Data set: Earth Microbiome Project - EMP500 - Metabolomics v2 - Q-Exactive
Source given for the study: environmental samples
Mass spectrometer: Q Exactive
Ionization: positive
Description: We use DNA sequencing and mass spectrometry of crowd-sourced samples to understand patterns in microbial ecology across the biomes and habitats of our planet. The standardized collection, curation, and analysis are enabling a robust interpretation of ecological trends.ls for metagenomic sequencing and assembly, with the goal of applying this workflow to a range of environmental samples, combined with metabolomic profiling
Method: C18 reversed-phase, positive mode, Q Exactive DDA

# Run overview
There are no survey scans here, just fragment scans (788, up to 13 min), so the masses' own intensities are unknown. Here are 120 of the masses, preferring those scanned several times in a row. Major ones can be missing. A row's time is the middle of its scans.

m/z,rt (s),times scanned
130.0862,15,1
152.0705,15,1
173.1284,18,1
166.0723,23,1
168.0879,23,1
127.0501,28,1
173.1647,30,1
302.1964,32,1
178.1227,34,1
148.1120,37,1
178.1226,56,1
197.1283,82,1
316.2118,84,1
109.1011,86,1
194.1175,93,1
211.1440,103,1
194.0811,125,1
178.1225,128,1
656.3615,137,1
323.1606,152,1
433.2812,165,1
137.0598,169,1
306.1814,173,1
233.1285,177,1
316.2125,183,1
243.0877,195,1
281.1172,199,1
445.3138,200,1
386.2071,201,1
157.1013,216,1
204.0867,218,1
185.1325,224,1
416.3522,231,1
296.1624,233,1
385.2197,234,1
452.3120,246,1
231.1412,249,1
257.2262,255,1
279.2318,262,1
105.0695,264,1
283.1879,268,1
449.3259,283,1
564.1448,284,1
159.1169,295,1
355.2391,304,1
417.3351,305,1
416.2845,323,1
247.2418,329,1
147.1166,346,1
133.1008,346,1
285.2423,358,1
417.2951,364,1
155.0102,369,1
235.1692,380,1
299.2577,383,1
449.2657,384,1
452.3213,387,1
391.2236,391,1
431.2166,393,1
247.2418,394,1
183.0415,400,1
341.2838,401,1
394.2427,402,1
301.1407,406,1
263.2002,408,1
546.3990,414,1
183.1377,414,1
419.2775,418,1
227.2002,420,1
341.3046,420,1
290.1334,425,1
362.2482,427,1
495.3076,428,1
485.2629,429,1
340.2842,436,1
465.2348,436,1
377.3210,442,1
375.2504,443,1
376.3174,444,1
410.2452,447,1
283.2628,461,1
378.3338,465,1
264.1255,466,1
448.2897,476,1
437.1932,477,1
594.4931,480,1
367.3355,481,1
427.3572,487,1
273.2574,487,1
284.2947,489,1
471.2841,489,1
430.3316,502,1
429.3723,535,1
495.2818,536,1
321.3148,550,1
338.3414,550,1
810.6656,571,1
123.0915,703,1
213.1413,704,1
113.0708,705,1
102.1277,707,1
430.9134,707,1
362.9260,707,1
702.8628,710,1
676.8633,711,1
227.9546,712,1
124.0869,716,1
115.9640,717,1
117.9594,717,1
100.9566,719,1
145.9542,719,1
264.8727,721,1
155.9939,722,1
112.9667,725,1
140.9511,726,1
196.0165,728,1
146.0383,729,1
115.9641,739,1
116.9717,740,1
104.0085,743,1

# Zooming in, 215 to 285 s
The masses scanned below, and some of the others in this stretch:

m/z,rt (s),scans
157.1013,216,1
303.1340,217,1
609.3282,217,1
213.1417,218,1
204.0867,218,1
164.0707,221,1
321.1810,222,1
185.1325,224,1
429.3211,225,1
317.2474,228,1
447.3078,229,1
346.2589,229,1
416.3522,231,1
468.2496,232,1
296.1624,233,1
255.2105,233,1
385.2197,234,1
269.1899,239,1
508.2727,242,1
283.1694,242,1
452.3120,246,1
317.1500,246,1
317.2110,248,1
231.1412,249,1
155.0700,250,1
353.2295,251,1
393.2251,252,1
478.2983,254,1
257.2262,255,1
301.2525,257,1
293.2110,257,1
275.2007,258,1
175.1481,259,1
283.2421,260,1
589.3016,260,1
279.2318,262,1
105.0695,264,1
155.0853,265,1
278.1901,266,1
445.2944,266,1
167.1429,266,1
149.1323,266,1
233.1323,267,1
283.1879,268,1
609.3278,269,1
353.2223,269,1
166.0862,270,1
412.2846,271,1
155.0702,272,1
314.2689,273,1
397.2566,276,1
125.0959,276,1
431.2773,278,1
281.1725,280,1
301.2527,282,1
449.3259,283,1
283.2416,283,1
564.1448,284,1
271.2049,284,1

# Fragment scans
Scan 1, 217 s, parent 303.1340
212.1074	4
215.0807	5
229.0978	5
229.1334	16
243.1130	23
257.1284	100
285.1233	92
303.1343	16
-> Ion C16H19N2O4+, likely [M+H]+ of C16H18N2O4; structure open.
Fragment ions:
212.1074 = C14H14NO+
215.0807 = C12H11N2O2+
229.0978 = C13H13N2O2+
229.1334 = C14H17N2O+
243.1130 = C14H15N2O2+
257.1284 = C15H17N2O2+
285.1233 = C16H17N2O3+
303.1343 = C16H19N2O4+ precursor
Chance of each structure for C16H18N2O4 [M+H]+:
C=CC1=C(C)C(=CC2=C(C)C(CCC(=O)O)C(=O)N2)NC1=O, p=38%
C=CC1=C(C)C(=O)NC1=CC1=C(C)C(CCC(=O)O)C(=O)N1, p=35%
something else, p=27%

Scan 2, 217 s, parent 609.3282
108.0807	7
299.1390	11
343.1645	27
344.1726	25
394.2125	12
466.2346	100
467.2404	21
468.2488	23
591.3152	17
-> Ion C33H45N4O7+, likely [M+H]+ of C33H44N4O7; structure open. Class: Tetrapyrroles and derivatives.
Fragment ions:
108.0807 = C7H10N+
299.1390 = C17H19N2O3+
343.1645 = C19H23N2O4+
344.1726 = C19H24N2O4+•
394.2125 = C23H28N3O3+
468.2488 = C26H34N3O5+

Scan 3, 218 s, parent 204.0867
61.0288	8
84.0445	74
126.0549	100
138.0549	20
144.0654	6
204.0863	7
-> [M+H-H2O]+ of N-acetylglucosamine (C8H15NO6); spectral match. CC(=O)NC1C(O)OC(CO)C(O)C1O. Compound class: Organic oxygen compounds > Organooxygen compounds.
Fragment ions:
61.0288 = C2H5O2+
84.0445 = C4H6NO+
126.0549 = C6H8NO2+
138.0549 = C7H8NO2+
144.0654 = C6H10NO3+
204.0863 = C8H14NO5+ precursor

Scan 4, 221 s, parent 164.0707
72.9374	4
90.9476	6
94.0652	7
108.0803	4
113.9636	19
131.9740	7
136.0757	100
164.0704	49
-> Ion formula C9H10NO2+; adduct and structure open.
Fragment ions:
94.0652 = C6H8N+
108.0803 = C7H10N+
136.0757 = C8H10NO+
164.0704 = C9H10NO2+ precursor
Chance of each structure for C9H11NO3 [M+H-H2O]+:
Tyrosine, NC(Cc1ccc(O)cc1)C(=O)O, p=15%
2-(2-imino-6-oxocyclohexylidene)propanoic acid, CC(C(=O)O)=C1C(=N)CCCC1=O, p=5%
CC(=O)c1c(CO)cnc(C)c1O, p=4%
3-Hydroxyphenylalanine, NC(Cc1cccc(O)c1)C(=O)O, p=3%
something else, p=73%

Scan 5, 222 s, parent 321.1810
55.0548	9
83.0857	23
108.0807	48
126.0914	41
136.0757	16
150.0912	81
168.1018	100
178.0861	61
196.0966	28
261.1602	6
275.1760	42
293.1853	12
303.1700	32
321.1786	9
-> Ion C17H25N2O4+, likely [M+H]+ of C17H24N2O4; structure open.
Fragment ions:
55.0548 = C4H7+
83.0857 = C6H11+
108.0807 = C7H10N+
126.0914 = C7H12NO+
136.0757 = C8H10NO+
150.0912 = C9H12NO+
168.1018 = C9H14NO2+
178.0861 = C10H12NO2+
196.0966 = C10H14NO3+
261.1602 = C15H21N2O2+
275.1760 = C16H23N2O2+
293.1853 = C16H25N2O3+
303.1700 = C17H23N2O3+
321.1786 = C17H25N2O4+ precursor

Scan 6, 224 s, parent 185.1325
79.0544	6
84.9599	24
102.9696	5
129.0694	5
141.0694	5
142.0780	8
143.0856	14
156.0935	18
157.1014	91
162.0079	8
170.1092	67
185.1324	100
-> Ion formula C14H17+; adduct and structure open.
Fragment ions:
79.0544 = C6H7+
129.0694 = C10H9+
141.0694 = C11H9+
143.0856 = C11H11+
156.0935 = C12H12+•
157.1014 = C12H13+
170.1092 = C13H14+•
185.1324 = C14H17+ precursor

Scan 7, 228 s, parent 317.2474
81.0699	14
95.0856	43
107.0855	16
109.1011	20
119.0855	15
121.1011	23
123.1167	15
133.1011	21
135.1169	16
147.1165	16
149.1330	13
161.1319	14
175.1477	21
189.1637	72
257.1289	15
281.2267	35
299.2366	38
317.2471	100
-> Ion formula C21H33O2+; adduct and structure open. Class: Steroids and steroid derivatives.
Fragment ions:
81.0699 = C6H9+
95.0856 = C7H11+
107.0855 = C8H11+
109.1011 = C8H13+
119.0855 = C9H11+
121.1011 = C9H13+
123.1167 = C9H15+
133.1011 = C10H13+
135.1169 = C10H15+
147.1165 = C11H15+
149.1330 = C11H17+
161.1319 = C12H17+
175.1477 = C13H19+
189.1637 = C14H21+
281.2267 = C21H29+
299.2366 = C21H31O+
317.2471 = C21H33O2+ precursor
Chance of each structure for C21H32O2 [M+H]+:
CC(=O)C1=CCC2C3CCC4CC(O)CCC4(C)C3CCC12C, p=23%
CC(=O)C1CC(=O)C2C3CCC4CCCCC4(C)C3CCC12C, p=3%
something else, p=74%

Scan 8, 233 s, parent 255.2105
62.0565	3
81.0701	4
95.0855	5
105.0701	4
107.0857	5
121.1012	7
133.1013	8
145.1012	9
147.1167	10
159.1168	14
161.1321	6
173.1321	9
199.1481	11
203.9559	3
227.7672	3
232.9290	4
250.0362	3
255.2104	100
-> Ion C19H27+, likely [M+H-2H2O]+ of C19H30O2; structure open.
Fragment ions:
81.0701 = C6H9+
95.0855 = C7H11+
105.0701 = C8H9+
107.0857 = C8H11+
121.1012 = C9H13+
133.1013 = C10H13+
145.1012 = C11H13+
147.1167 = C11H15+
159.1168 = C12H15+
161.1321 = C12H17+
173.1321 = C13H17+
199.1481 = C15H19+
255.2104 = C19H27+ precursor
Chance of each structure for C19H30O2 [M+H-2H2O]+:
CC12C=CCC1C1C(O)CC3CC(O)CCC3(C)C1CC2, p=8%
CC12CCC3C(CCC4CC(O)CCC43C)C1C=CC2O (in silico), p=3%
something else, p=89%

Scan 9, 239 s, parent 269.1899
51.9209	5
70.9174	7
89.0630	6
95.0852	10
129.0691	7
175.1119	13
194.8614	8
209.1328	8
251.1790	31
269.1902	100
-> Ion formula C19H25O+; adduct and structure open.
Fragment ions:
95.0852 = C7H11+
129.0691 = C10H9+
175.1119 = C12H15O+
209.1328 = C16H17+
251.1790 = C19H23+
269.1902 = C19H25O+ precursor
Chance of each structure:
6-Dehydrotestosterone, CC12CCC(=O)C=C1C=CC1C2CCC2(C)C(O)CCC12 as [M+H-H2O]+, p=16%
C=C(O)c1cc2c(c(C)c1C=C(C)C1CC1)CC(C)C2 as [M+H]+, p=3%
androst-5-ene-3,17-dione, CC12CCC3C(CC=C4CC(=O)CCC43C)C1CCC2=O as [M+H-H2O]+, p=3%
something else, p=78%

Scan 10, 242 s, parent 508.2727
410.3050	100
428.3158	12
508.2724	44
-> Ion formula C27H42NO6S+; adduct and structure open. Class: Steroids and steroid derivatives.
Fragment ions:
410.3050 = C27H40NO2+
428.3158 = C27H42NO3+
508.2724 = C27H42NO6S+ precursor

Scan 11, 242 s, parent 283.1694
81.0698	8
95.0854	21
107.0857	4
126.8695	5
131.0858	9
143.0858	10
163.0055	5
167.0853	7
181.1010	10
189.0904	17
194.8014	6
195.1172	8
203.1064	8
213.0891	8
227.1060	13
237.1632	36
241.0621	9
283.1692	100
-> Ion formula probably C19H23O2+.
Fragment ions:
81.0698 = C6H9+
95.0854 = C7H11+
107.0857 = C8H11+
131.0858 = C10H11+
143.0858 = C11H11+
167.0853 = C13H11+
181.1010 = C14H13+
189.0904 = C12H13O2+
195.1172 = C15H15+
203.1064 = C13H15O2+
227.1060 = C15H15O2+
237.1632 = C18H21+
283.1692 = C19H23O2+ precursor

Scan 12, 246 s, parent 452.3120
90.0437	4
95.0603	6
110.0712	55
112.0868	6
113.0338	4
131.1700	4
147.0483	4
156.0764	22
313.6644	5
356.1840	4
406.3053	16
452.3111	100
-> Ion C24H42N3O5+, likely [M+H]+ of C24H41N3O5; structure open. Class: Carboxylic acids and derivatives.
Fragment ions:
95.0603 = C5H7N2+
110.0712 = C5H8N3+
112.0868 = C5H10N3+
113.0338 = C4H5N2O2+
156.0764 = C6H10N3O2+
406.3053 = C23H40N3O3+
452.3111 = C24H42N3O5+ precursor
Chance of each structure for C24H41N3O5 [M+H]+:
O=C(O)CCCCCCCCCCCCCCCCC(=O)NC(Cc1cnc[nH]1)C(=O)O (in silico), p=12%
O=C(CCCCCCCC1OC1CCCCCCCCO)NC(Cc1cnc[nH]1)C(=O)O (in silico), p=4%
something else, p=84%

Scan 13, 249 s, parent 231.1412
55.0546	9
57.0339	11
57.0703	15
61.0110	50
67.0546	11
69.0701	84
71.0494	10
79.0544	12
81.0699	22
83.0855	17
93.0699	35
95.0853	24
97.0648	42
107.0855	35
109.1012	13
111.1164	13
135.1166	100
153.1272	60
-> Ion formula C12H23O2S+; adduct and structure open.
Fragment ions:
55.0546 = C4H7+
57.0339 = C3H5O+
57.0703 = C4H9+
61.0110 = C2H5S+
67.0546 = C5H7+
69.0701 = C5H9+
71.0494 = C4H7O+
79.0544 = C6H7+
81.0699 = C6H9+
83.0855 = C6H11+
93.0699 = C7H9+
95.0853 = C7H11+
97.0648 = C6H9O+
107.0855 = C8H11+
109.1012 = C8H13+
111.1164 = C8H15+
135.1166 = C10H15+
153.1272 = C10H17O+

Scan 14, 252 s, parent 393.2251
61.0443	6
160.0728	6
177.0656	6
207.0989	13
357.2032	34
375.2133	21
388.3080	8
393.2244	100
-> Ion C20H34NaO6+, likely [M+Na]+ of C20H34O6; structure open. Class: Fatty Acyls.
Fragment ions:
207.0989 = C10H16NaO3+
375.2133 = C20H32NaO5+
393.2244 = C20H34NaO6+ precursor

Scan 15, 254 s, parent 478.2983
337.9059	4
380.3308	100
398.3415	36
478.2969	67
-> Ion formula C27H44NO4S+; adduct and structure open. Class: Steroids and steroid derivatives.
Fragment ions:
380.3308 = C27H42N+
398.3415 = C27H44NO+
478.2969 = C27H44NO4S+ precursor

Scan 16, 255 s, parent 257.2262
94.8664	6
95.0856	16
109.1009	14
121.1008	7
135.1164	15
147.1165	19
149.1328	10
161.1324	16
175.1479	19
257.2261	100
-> Ion formula C19H29+; adduct and structure open.
Fragment ions:
95.0856 = C7H11+
109.1009 = C8H13+
121.1008 = C9H13+
135.1164 = C10H15+
147.1165 = C11H15+
149.1328 = C11H17+
161.1324 = C12H17+
175.1479 = C13H19+
257.2261 = C19H29+ precursor

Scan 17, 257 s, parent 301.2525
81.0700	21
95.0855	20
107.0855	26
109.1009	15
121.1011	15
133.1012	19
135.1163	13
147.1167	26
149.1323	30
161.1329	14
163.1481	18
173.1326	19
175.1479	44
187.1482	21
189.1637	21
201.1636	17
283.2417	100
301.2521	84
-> Ion formula C21H33O+; adduct and structure open. Class: Steroids and steroid derivatives.
Fragment ions:
81.0700 = C6H9+
95.0855 = C7H11+
107.0855 = C8H11+
109.1009 = C8H13+
121.1011 = C9H13+
133.1012 = C10H13+
135.1163 = C10H15+
147.1167 = C11H15+
149.1323 = C11H17+
161.1329 = C12H17+
163.1481 = C12H19+
173.1326 = C13H17+
175.1479 = C13H19+
187.1482 = C14H19+
189.1637 = C14H21+
201.1636 = C15H21+
283.2417 = C21H31+
301.2521 = C21H33O+ precursor

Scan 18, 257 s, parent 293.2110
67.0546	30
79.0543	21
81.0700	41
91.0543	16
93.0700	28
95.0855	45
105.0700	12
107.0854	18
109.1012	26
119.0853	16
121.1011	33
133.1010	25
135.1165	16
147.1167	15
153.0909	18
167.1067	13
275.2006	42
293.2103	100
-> Ion formula C18H29O3+; adduct and structure open. Class: Fatty Acyls.
Fragment ions:
67.0546 = C5H7+
79.0543 = C6H7+
81.0700 = C6H9+
91.0543 = C7H7+
93.0700 = C7H9+
95.0855 = C7H11+
105.0700 = C8H9+
107.0854 = C8H11+
109.1012 = C8H13+
119.0853 = C9H11+
121.1011 = C9H13+
133.1010 = C10H13+
135.1165 = C10H15+
147.1167 = C11H15+
153.0909 = C9H13O2+
167.1067 = C10H15O2+
275.2006 = C18H27O2+
293.2103 = C18H29O3+ precursor

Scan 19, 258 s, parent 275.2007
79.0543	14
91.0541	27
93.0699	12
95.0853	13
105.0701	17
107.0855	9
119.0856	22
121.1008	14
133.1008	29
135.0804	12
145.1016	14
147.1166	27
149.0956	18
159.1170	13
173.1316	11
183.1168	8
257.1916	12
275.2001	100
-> Ion formula C18H27O2+; adduct and structure open. Class: Fatty Acyls.
Fragment ions:
79.0543 = C6H7+
91.0541 = C7H7+
93.0699 = C7H9+
95.0853 = C7H11+
105.0701 = C8H9+
107.0855 = C8H11+
119.0856 = C9H11+
121.1008 = C9H13+
133.1008 = C10H13+
135.0804 = C9H11O+
145.1016 = C11H13+
147.1166 = C11H15+
149.0956 = C10H13O+
159.1170 = C12H15+
173.1316 = C13H17+
275.2001 = C18H27O2+ precursor

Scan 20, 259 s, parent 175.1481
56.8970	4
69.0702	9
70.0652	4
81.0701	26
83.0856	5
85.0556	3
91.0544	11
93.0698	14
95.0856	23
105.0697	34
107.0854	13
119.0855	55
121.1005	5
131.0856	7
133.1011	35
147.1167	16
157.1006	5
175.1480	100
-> Ion formula C13H19+; adduct and structure open.
Fragment ions:
69.0702 = C5H9+
81.0701 = C6H9+
83.0856 = C6H11+
91.0544 = C7H7+
93.0698 = C7H9+
95.0856 = C7H11+
105.0697 = C8H9+
107.0854 = C8H11+
119.0855 = C9H11+
121.1005 = C9H13+
131.0856 = C10H11+
133.1011 = C10H13+
147.1167 = C11H15+
175.1480 = C13H19+ precursor

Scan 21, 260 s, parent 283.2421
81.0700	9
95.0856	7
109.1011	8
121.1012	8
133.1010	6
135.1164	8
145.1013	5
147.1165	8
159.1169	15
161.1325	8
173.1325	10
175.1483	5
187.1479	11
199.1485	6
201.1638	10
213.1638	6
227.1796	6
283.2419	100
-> Ion formula C21H31+; adduct and structure open.
Fragment ions:
81.0700 = C6H9+
95.0856 = C7H11+
109.1011 = C8H13+
121.1012 = C9H13+
133.1010 = C10H13+
135.1164 = C10H15+
145.1013 = C11H13+
147.1165 = C11H15+
159.1169 = C12H15+
161.1325 = C12H17+
173.1325 = C13H17+
175.1483 = C13H19+
187.1479 = C14H19+
199.1485 = C15H19+
201.1638 = C15H21+
213.1638 = C16H21+
227.1796 = C17H23+
283.2419 = C21H31+ precursor
Chance of each structure for C21H34O2 [M+H-2H2O]+:
C=CC1CCC2C3C(O)CC4CC(O)CCC4(C)C3CCC12C, p=16%
C=CC1CCC2C3CCC4CC(O)CCC4(C)C3CC(O)C12C, p=9%
something else, p=75%

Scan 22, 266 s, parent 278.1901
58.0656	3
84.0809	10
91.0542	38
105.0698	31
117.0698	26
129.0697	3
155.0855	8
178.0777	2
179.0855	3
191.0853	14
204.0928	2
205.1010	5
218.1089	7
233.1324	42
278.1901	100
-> Level 2: Amitriptyline | C20H23N | [M+H]+ | C(CC=C1c2ccccc2CCc2ccccc21)N(C)C Regioisomers cannot be ruled out by MS2. Compound class: Dibenzocycloheptenes.
Fragment ions:
58.0656 = C3H8N+ dimethyliminium
84.0809 = C5H10N+
91.0542 = C7H7+ benzyl/tropylium
105.0698 = C8H9+
117.0698 = C9H9+
129.0697 = C10H9+
155.0855 = C12H11+
179.0855 = C14H11+
191.0853 = C15H11+
205.1010 = C16H13+ (piece *C=C1c2ccccc2CCc2ccccc21)
218.1089 = C17H14+•
233.1324 = C18H17+
278.1901 = C20H24N+ precursor

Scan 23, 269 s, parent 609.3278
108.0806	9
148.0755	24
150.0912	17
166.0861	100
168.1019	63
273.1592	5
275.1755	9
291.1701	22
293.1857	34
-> Ion formula C33H45N4O7+; adduct and structure open. Class: Tetrapyrroles and derivatives.
Fragment ions:
108.0806 = C7H10N+
148.0755 = C9H10NO+
150.0912 = C9H12NO+
166.0861 = C9H12NO2+
168.1019 = C9H14NO2+
273.1592 = C16H21N2O2+
275.1755 = C16H23N2O2+
291.1701 = C16H23N2O3+
293.1857 = C16H25N2O3+

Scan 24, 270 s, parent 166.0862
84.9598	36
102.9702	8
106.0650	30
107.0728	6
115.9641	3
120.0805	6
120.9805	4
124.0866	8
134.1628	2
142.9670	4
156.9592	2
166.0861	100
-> Ion formula C9H12NO2+; adduct and structure open. A better scan would help confirm this.

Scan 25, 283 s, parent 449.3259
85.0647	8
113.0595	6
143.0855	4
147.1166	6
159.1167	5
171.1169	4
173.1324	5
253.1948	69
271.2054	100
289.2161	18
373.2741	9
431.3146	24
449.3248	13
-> Ion formula C27H45O5+; adduct and structure open. Class: Steroids and steroid derivatives.
Fragment ions:
85.0647 = C5H9O+
113.0595 = C6H9O2+
143.0855 = C11H11+
147.1166 = C11H15+
159.1167 = C12H15+
171.1169 = C13H15+
173.1324 = C13H17+
271.2054 = C19H27O+
289.2161 = C19H29O2+
373.2741 = C24H37O3+
431.3146 = C27H43O4+
449.3248 = C27H45O5+ precursor

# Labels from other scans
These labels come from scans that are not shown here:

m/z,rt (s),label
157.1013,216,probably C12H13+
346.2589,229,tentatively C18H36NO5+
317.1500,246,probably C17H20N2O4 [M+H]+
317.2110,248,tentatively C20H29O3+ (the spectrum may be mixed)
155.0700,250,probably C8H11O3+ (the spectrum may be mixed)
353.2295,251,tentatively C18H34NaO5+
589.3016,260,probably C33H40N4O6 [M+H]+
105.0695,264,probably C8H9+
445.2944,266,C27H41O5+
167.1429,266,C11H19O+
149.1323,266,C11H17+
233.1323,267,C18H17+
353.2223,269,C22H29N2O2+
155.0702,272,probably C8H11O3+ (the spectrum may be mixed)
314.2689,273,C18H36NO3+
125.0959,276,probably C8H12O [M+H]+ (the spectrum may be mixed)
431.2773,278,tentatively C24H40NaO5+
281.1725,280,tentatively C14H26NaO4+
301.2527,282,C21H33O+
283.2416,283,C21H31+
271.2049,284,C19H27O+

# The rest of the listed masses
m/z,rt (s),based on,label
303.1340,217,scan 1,probably C16H18N2O4 [M+H]+
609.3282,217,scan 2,probably C33H44N4O7 [M+H]+
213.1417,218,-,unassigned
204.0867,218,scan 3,"putatively N-acetylglucosamine, C8H15NO6 [M+H-H2O]+"
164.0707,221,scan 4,C9H10NO2+
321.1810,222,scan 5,probably C17H24N2O4 [M+H]+
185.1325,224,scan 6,C14H17+
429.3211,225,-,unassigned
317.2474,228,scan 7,C21H33O2+
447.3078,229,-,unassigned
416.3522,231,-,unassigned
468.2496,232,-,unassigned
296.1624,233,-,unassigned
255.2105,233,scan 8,probably C19H30O2 [M+H-2H2O]+
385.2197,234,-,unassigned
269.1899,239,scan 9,C19H25O+
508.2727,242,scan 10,C27H42NO6S+
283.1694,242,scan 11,tentatively C19H23O2+
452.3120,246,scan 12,probably C24H41N3O5 [M+H]+
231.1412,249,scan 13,C12H23O2S+
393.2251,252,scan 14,probably C20H34O6 [M+Na]+
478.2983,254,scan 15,C27H44NO4S+
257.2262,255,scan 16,C19H29+
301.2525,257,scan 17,C21H33O+
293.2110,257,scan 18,C18H29O3+
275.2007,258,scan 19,C18H27O2+
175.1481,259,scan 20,C13H19+
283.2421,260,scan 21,C21H31+
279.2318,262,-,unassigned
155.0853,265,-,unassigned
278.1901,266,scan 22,"putatively Amitriptyline, C20H23N [M+H]+"
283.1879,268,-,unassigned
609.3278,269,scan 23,C33H45N4O7+
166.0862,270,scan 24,probably C9H12NO2+
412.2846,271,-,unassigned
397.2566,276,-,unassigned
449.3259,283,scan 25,C27H45O5+
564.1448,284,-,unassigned